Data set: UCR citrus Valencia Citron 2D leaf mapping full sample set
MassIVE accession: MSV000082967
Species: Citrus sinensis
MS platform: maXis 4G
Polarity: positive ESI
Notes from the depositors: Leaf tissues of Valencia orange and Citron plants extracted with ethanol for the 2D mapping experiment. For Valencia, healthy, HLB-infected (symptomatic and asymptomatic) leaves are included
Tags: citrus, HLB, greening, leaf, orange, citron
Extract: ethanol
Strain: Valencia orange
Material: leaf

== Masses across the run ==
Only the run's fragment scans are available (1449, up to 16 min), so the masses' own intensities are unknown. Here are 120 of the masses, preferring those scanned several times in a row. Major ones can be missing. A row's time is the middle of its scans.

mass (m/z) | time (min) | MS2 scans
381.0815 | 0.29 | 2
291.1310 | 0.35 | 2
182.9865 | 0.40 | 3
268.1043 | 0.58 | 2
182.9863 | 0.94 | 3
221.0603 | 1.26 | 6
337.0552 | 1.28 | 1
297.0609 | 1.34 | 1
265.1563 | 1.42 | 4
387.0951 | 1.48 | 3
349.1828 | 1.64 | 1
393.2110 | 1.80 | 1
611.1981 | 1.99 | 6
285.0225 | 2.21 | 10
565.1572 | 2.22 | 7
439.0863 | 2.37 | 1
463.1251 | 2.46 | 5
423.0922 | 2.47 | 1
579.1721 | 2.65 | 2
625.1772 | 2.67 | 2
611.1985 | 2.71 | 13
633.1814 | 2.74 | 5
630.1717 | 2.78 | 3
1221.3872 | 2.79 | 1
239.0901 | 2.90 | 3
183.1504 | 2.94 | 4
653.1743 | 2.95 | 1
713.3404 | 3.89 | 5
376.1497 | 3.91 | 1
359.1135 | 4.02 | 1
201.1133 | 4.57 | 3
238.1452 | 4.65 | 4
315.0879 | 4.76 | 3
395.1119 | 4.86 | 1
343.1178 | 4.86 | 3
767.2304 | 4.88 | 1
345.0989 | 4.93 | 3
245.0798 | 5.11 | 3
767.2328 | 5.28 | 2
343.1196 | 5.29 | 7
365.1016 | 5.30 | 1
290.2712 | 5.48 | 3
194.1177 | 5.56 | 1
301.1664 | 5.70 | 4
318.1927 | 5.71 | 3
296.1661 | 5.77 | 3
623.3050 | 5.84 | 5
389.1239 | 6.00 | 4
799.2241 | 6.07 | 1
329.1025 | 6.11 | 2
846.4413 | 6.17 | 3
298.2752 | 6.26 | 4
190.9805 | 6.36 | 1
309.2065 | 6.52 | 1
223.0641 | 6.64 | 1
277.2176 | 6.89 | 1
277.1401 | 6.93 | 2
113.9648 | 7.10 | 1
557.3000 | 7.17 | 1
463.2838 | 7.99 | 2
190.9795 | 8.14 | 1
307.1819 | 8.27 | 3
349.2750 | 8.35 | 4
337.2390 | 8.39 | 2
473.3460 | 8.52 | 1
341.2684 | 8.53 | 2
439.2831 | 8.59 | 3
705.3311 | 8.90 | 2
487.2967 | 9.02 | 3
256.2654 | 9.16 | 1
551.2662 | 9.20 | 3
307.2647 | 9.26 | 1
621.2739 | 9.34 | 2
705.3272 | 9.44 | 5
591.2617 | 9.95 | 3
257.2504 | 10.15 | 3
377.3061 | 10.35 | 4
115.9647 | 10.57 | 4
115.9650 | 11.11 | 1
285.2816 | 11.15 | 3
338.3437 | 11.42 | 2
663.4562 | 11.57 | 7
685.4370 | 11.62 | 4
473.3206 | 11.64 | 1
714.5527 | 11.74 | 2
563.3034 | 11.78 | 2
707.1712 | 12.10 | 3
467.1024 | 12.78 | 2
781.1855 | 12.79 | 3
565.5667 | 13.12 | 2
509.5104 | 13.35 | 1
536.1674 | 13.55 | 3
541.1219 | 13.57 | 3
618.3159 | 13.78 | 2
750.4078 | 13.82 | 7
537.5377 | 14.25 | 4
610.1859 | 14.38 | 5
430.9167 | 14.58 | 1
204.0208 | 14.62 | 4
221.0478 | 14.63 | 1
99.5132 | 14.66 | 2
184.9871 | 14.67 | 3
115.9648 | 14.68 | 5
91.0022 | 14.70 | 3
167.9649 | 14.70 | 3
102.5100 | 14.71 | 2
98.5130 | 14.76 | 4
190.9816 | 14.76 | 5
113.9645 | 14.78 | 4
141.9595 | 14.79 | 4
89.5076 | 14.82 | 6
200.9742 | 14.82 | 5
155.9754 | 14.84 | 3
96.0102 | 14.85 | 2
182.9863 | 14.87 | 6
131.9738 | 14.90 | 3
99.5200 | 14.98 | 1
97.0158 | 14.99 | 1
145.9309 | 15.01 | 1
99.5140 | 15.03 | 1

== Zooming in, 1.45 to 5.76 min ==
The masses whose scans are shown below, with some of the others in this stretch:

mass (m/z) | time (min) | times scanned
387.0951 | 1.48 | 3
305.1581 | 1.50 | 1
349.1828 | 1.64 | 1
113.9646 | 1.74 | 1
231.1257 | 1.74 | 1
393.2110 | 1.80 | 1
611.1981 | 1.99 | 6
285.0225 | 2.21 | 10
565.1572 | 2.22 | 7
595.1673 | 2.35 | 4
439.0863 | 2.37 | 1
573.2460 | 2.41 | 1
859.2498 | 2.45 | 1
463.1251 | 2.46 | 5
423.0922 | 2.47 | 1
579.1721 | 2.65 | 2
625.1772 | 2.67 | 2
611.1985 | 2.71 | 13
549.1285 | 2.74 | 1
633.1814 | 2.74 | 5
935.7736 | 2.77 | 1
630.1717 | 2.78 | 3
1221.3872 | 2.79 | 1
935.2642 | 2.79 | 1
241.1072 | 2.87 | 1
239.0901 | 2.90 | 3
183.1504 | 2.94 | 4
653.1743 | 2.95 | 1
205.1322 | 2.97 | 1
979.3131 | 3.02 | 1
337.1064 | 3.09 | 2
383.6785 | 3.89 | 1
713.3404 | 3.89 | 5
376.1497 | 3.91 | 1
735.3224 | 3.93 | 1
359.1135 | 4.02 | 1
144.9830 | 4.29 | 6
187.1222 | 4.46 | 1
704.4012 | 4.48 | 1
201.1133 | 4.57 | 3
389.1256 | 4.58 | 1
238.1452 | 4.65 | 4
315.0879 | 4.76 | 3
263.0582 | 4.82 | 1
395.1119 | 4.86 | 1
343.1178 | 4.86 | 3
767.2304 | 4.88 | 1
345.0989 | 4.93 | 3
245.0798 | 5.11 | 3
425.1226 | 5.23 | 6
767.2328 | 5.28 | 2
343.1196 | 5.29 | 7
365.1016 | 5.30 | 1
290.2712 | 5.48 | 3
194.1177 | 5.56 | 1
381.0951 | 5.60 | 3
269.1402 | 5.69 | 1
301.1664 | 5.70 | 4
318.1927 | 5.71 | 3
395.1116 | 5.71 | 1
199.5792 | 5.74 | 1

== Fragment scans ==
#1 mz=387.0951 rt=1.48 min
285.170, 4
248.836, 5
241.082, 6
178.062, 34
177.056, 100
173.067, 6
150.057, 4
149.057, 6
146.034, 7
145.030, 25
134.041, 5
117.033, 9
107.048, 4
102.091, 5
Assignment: Tentative composition C16H19O11+. This ion alone may not settle the call.

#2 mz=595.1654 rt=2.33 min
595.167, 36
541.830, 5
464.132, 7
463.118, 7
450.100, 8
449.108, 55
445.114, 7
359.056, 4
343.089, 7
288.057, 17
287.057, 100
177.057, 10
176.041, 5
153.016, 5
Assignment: Composition C27H31O15+; not identified further. This scan alone may not settle the call.

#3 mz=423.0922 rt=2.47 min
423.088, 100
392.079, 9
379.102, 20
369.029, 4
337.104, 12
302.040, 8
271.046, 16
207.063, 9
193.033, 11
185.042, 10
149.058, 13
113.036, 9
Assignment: Tentative composition C17H20NaO11+. This scan alone may not settle the call. (p = 0.74).
Assigned peaks: 423.088 = C17H20NaO11+ precursor; 271.046 = C11H11O8+; 193.033 = C6H9O7+; 185.042 = C6H10NaO5+; 149.058 = C7H10NaO2+

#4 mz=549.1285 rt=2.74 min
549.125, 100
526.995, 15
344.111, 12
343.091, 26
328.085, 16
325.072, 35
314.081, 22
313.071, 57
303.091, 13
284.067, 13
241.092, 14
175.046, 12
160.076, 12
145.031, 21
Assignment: Composition C25H25O14+; not identified further. This scan alone may not settle the call.

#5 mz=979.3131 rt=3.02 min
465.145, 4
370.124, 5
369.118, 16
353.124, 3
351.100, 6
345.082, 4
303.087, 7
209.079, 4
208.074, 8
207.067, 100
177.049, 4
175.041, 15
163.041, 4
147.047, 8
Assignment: Likely formula C45H54O24 ([M+H]+, ion C45H55O24+).

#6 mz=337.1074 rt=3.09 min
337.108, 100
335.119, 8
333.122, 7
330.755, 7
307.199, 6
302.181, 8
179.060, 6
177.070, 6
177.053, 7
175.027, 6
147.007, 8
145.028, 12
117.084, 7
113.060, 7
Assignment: Tentative composition C20H17O5+.

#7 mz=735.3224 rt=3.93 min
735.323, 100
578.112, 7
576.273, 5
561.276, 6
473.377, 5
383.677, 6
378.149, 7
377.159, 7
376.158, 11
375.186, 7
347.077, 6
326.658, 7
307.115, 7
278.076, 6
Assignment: Tentative composition C37H44N8NaO7+. This ion alone may not settle the call. (p = 0.72)

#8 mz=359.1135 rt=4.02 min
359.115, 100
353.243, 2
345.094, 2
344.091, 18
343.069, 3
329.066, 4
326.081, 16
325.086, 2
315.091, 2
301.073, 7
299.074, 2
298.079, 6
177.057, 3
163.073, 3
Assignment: Likely formula C19H18O7 ([M+H]+, ion C19H19O7+).

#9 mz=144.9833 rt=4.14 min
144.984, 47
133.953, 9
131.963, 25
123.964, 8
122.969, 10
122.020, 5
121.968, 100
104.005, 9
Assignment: Tentative composition C5H2N2NaS+. This scan alone may not settle the call. Much of the strong signal is not assigned to this ion.

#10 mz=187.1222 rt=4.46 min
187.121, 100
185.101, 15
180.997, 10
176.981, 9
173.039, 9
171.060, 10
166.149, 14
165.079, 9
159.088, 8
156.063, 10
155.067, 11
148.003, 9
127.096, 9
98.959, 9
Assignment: Tentative composition C10H16N2Na+. This ion alone may not settle the call.

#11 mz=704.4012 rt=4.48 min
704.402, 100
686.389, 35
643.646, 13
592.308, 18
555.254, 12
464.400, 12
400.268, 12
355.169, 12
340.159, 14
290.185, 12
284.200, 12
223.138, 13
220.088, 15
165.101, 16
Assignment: Tentative composition C34H54N7O9+. This scan alone may not settle the call. (p = 0.71).
Assigned peaks: 704.402 = C34H54N7O9+ precursor; 686.389 = C34H52N7O8+ (H2O lost); 464.400 = C31H50N3+; 290.185 = C16H24N3O2+; 284.200 = C19H26NO+; 165.101 = C9H13N2O+

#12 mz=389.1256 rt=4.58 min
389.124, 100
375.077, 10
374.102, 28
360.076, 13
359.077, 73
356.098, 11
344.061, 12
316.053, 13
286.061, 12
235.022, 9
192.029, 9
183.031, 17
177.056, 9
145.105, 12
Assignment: Composition C20H21O8+; not identified further. This scan alone may not settle the call.

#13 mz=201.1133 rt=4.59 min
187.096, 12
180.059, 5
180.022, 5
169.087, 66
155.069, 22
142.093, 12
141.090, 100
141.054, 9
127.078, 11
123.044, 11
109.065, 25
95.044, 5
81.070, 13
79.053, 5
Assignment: Likely formula C10H16O4 ([M+H]+, ion C10H17O4+). (p = 0.83).
Assigned peaks: 187.096 = C9H15O4+ (CH2 lost); 155.069 = C8H11O3+ (C2H6O lost); 141.090 = C8H13O2+ (C2H4O2 lost); 141.054 = C7H9O3+ (C3H8O lost); 123.044 = C7H7O2+; 109.065 = C7H9O+ (C3H8O3 lost); 81.070 = C6H9+; 79.053 = C6H7+

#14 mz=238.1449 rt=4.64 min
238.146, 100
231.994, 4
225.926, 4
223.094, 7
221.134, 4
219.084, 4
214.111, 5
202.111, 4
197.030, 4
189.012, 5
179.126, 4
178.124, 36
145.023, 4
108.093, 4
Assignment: Losses from the precursor: C2H4O2 to 178.124.

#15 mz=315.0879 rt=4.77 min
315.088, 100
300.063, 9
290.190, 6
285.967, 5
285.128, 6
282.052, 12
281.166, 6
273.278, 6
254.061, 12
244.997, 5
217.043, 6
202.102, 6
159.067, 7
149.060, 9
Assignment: Composition C17H15O6+; not identified further. This scan alone may not settle the call.

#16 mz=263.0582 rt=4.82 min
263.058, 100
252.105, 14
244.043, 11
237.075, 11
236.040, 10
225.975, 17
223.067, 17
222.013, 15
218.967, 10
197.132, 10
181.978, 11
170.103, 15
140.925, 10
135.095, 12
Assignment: Likely siloxane background ion. This scan alone may not settle the call. (p = 0.91)

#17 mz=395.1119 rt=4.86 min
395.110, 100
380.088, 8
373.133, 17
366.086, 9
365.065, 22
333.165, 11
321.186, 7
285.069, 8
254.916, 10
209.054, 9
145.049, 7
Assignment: Composition C20H20NaO7+; not identified further. This scan alone may not settle the call.

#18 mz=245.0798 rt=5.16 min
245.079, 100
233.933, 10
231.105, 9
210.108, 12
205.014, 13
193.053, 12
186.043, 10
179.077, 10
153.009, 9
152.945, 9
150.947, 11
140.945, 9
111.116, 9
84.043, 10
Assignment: Tentative composition C12H14NaO4+. This scan alone may not settle the call.

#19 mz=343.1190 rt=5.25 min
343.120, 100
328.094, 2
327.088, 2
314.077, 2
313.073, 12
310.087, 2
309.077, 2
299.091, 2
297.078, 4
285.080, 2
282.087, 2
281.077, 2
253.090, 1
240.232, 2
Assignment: Composition C19H19O6+; not identified further. This scan alone may not settle the call.

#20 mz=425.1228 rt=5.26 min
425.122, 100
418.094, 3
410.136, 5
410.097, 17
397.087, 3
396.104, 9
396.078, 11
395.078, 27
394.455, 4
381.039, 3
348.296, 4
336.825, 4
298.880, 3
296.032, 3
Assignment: Composition C21H22NaO8+; not identified further. This scan alone may not settle the call.

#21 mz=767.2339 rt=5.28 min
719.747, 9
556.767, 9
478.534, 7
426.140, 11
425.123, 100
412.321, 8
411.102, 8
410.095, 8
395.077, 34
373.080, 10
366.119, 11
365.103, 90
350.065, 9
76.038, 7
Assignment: Tentative composition C40H40NaO14+. This scan alone may not settle the call. (p = 0.76).
Assigned peaks: 373.080 = C24H14NaO3+

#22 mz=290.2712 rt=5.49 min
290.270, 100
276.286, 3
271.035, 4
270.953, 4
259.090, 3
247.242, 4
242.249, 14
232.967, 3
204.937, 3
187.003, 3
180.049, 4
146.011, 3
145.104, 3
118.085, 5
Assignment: Tentative composition C16H36NO3+. This scan alone may not settle the call.

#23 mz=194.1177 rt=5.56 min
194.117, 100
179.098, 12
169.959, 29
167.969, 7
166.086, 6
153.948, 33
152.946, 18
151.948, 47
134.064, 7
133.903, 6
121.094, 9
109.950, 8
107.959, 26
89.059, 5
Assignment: Tentative composition C11H16NO2+. Much of the strong signal is not assigned to this ion.

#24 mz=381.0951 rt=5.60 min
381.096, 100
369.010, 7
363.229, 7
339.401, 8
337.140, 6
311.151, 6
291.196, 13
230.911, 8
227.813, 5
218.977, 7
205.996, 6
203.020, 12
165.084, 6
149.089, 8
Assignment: Tentative composition C19H18NaO7+. This scan alone may not settle the call.

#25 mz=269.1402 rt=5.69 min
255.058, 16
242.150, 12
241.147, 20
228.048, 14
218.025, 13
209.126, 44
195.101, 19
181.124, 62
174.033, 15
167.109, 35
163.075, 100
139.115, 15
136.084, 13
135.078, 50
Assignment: Composition C14H21O5+; not identified further. This scan alone may not settle the call. Much of the strong signal is not assigned to this ion.

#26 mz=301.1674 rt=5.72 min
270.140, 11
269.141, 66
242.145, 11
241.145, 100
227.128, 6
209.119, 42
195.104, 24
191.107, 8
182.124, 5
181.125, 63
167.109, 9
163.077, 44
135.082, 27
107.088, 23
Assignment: Losses from the precursor: CH4O to 269.141, C2H4O2 to 241.145.

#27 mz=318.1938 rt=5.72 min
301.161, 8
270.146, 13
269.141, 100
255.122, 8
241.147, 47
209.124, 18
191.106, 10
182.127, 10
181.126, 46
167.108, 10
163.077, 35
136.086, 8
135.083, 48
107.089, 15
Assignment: Composition C15H28NO6+; not identified further. This scan alone may not settle the call. Much of the strong signal is not assigned to this ion.

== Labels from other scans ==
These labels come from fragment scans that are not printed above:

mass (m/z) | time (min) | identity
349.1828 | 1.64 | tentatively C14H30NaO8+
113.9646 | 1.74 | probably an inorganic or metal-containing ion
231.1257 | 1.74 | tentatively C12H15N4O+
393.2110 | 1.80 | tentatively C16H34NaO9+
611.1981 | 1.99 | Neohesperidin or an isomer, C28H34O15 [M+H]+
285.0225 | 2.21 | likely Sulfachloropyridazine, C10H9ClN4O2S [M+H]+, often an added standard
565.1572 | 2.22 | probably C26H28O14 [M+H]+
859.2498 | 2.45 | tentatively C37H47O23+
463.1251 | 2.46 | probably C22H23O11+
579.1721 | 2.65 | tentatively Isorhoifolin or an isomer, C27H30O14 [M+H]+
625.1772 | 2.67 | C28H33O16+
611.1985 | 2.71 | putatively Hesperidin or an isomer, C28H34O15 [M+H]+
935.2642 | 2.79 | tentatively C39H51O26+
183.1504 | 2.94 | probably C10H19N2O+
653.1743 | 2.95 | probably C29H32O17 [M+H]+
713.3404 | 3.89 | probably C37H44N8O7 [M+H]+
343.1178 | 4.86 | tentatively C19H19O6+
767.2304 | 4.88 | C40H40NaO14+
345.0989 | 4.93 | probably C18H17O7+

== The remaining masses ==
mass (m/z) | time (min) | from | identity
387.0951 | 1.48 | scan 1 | tentatively C16H19O11+
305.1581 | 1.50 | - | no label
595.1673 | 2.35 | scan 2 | probably C27H31O15+
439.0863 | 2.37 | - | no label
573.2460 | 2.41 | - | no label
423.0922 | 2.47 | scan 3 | tentatively C17H20NaO11+
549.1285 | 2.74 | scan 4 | probably C25H25O14+
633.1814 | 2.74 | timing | probably [M+Na]+ of the molecule that gives 611.1985 (putatively Hesperidin or an isomer)
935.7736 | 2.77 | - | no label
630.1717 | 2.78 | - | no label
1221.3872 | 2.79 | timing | probably [2M+H]+ of the molecule that gives 611.1985 (putatively Hesperidin or an isomer)
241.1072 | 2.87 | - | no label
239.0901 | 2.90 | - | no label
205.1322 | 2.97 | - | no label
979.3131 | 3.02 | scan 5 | probably C45H54O24 [M+H]+
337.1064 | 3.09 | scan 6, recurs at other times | tentatively C20H17O5+ (perhaps background, or a peak's tail)
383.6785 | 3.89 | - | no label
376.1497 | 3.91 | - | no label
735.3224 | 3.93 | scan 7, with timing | probably [M+Na]+ of the molecule that gives 713.3404 (C37H44N8O7)
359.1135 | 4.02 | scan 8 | probably C19H18O7 [M+H]+
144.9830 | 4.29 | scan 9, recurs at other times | tentatively C5H2N2NaS+ (the spectrum may be mixed) (perhaps background, or a peak's tail)
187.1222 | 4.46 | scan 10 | tentatively C10H16N2Na+
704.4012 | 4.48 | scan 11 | tentatively C34H54N7O9+
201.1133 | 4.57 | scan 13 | probably C10H16O4 [M+H]+
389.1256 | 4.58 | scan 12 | probably C20H21O8+
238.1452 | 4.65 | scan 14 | no label
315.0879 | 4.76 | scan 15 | probably C17H15O6+
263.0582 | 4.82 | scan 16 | probably a siloxane background ion
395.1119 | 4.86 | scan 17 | probably C20H20NaO7+
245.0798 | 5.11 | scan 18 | tentatively C12H14NaO4+
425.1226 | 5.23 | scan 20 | probably C21H22NaO8+
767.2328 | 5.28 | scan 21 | tentatively C40H40NaO14+
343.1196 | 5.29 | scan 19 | probably C19H19O6+
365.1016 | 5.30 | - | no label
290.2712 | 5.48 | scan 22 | tentatively C16H36NO3+
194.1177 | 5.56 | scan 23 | tentatively C11H16NO2+ (the spectrum may be mixed)
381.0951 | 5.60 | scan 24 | tentatively C19H18NaO7+
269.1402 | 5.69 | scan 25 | probably C14H21O5+ (the spectrum may be mixed)
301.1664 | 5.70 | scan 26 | no label
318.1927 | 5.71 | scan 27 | probably C15H28NO6+ (the spectrum may be mixed)
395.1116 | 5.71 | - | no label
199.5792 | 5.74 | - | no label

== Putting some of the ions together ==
- At 2.71 min, 3 masses probably come from one molecule, putatively Hesperidin or an isomer (C28H34O15): 611.1985 [M+H]+, 633.1814 [M+Na]+ and 1221.3872 [2M+H]+.
- At 3.89 min, 2 masses probably come from one molecule, C37H44N8O7: 713.3404 [M+H]+ and 735.3224 [M+Na]+.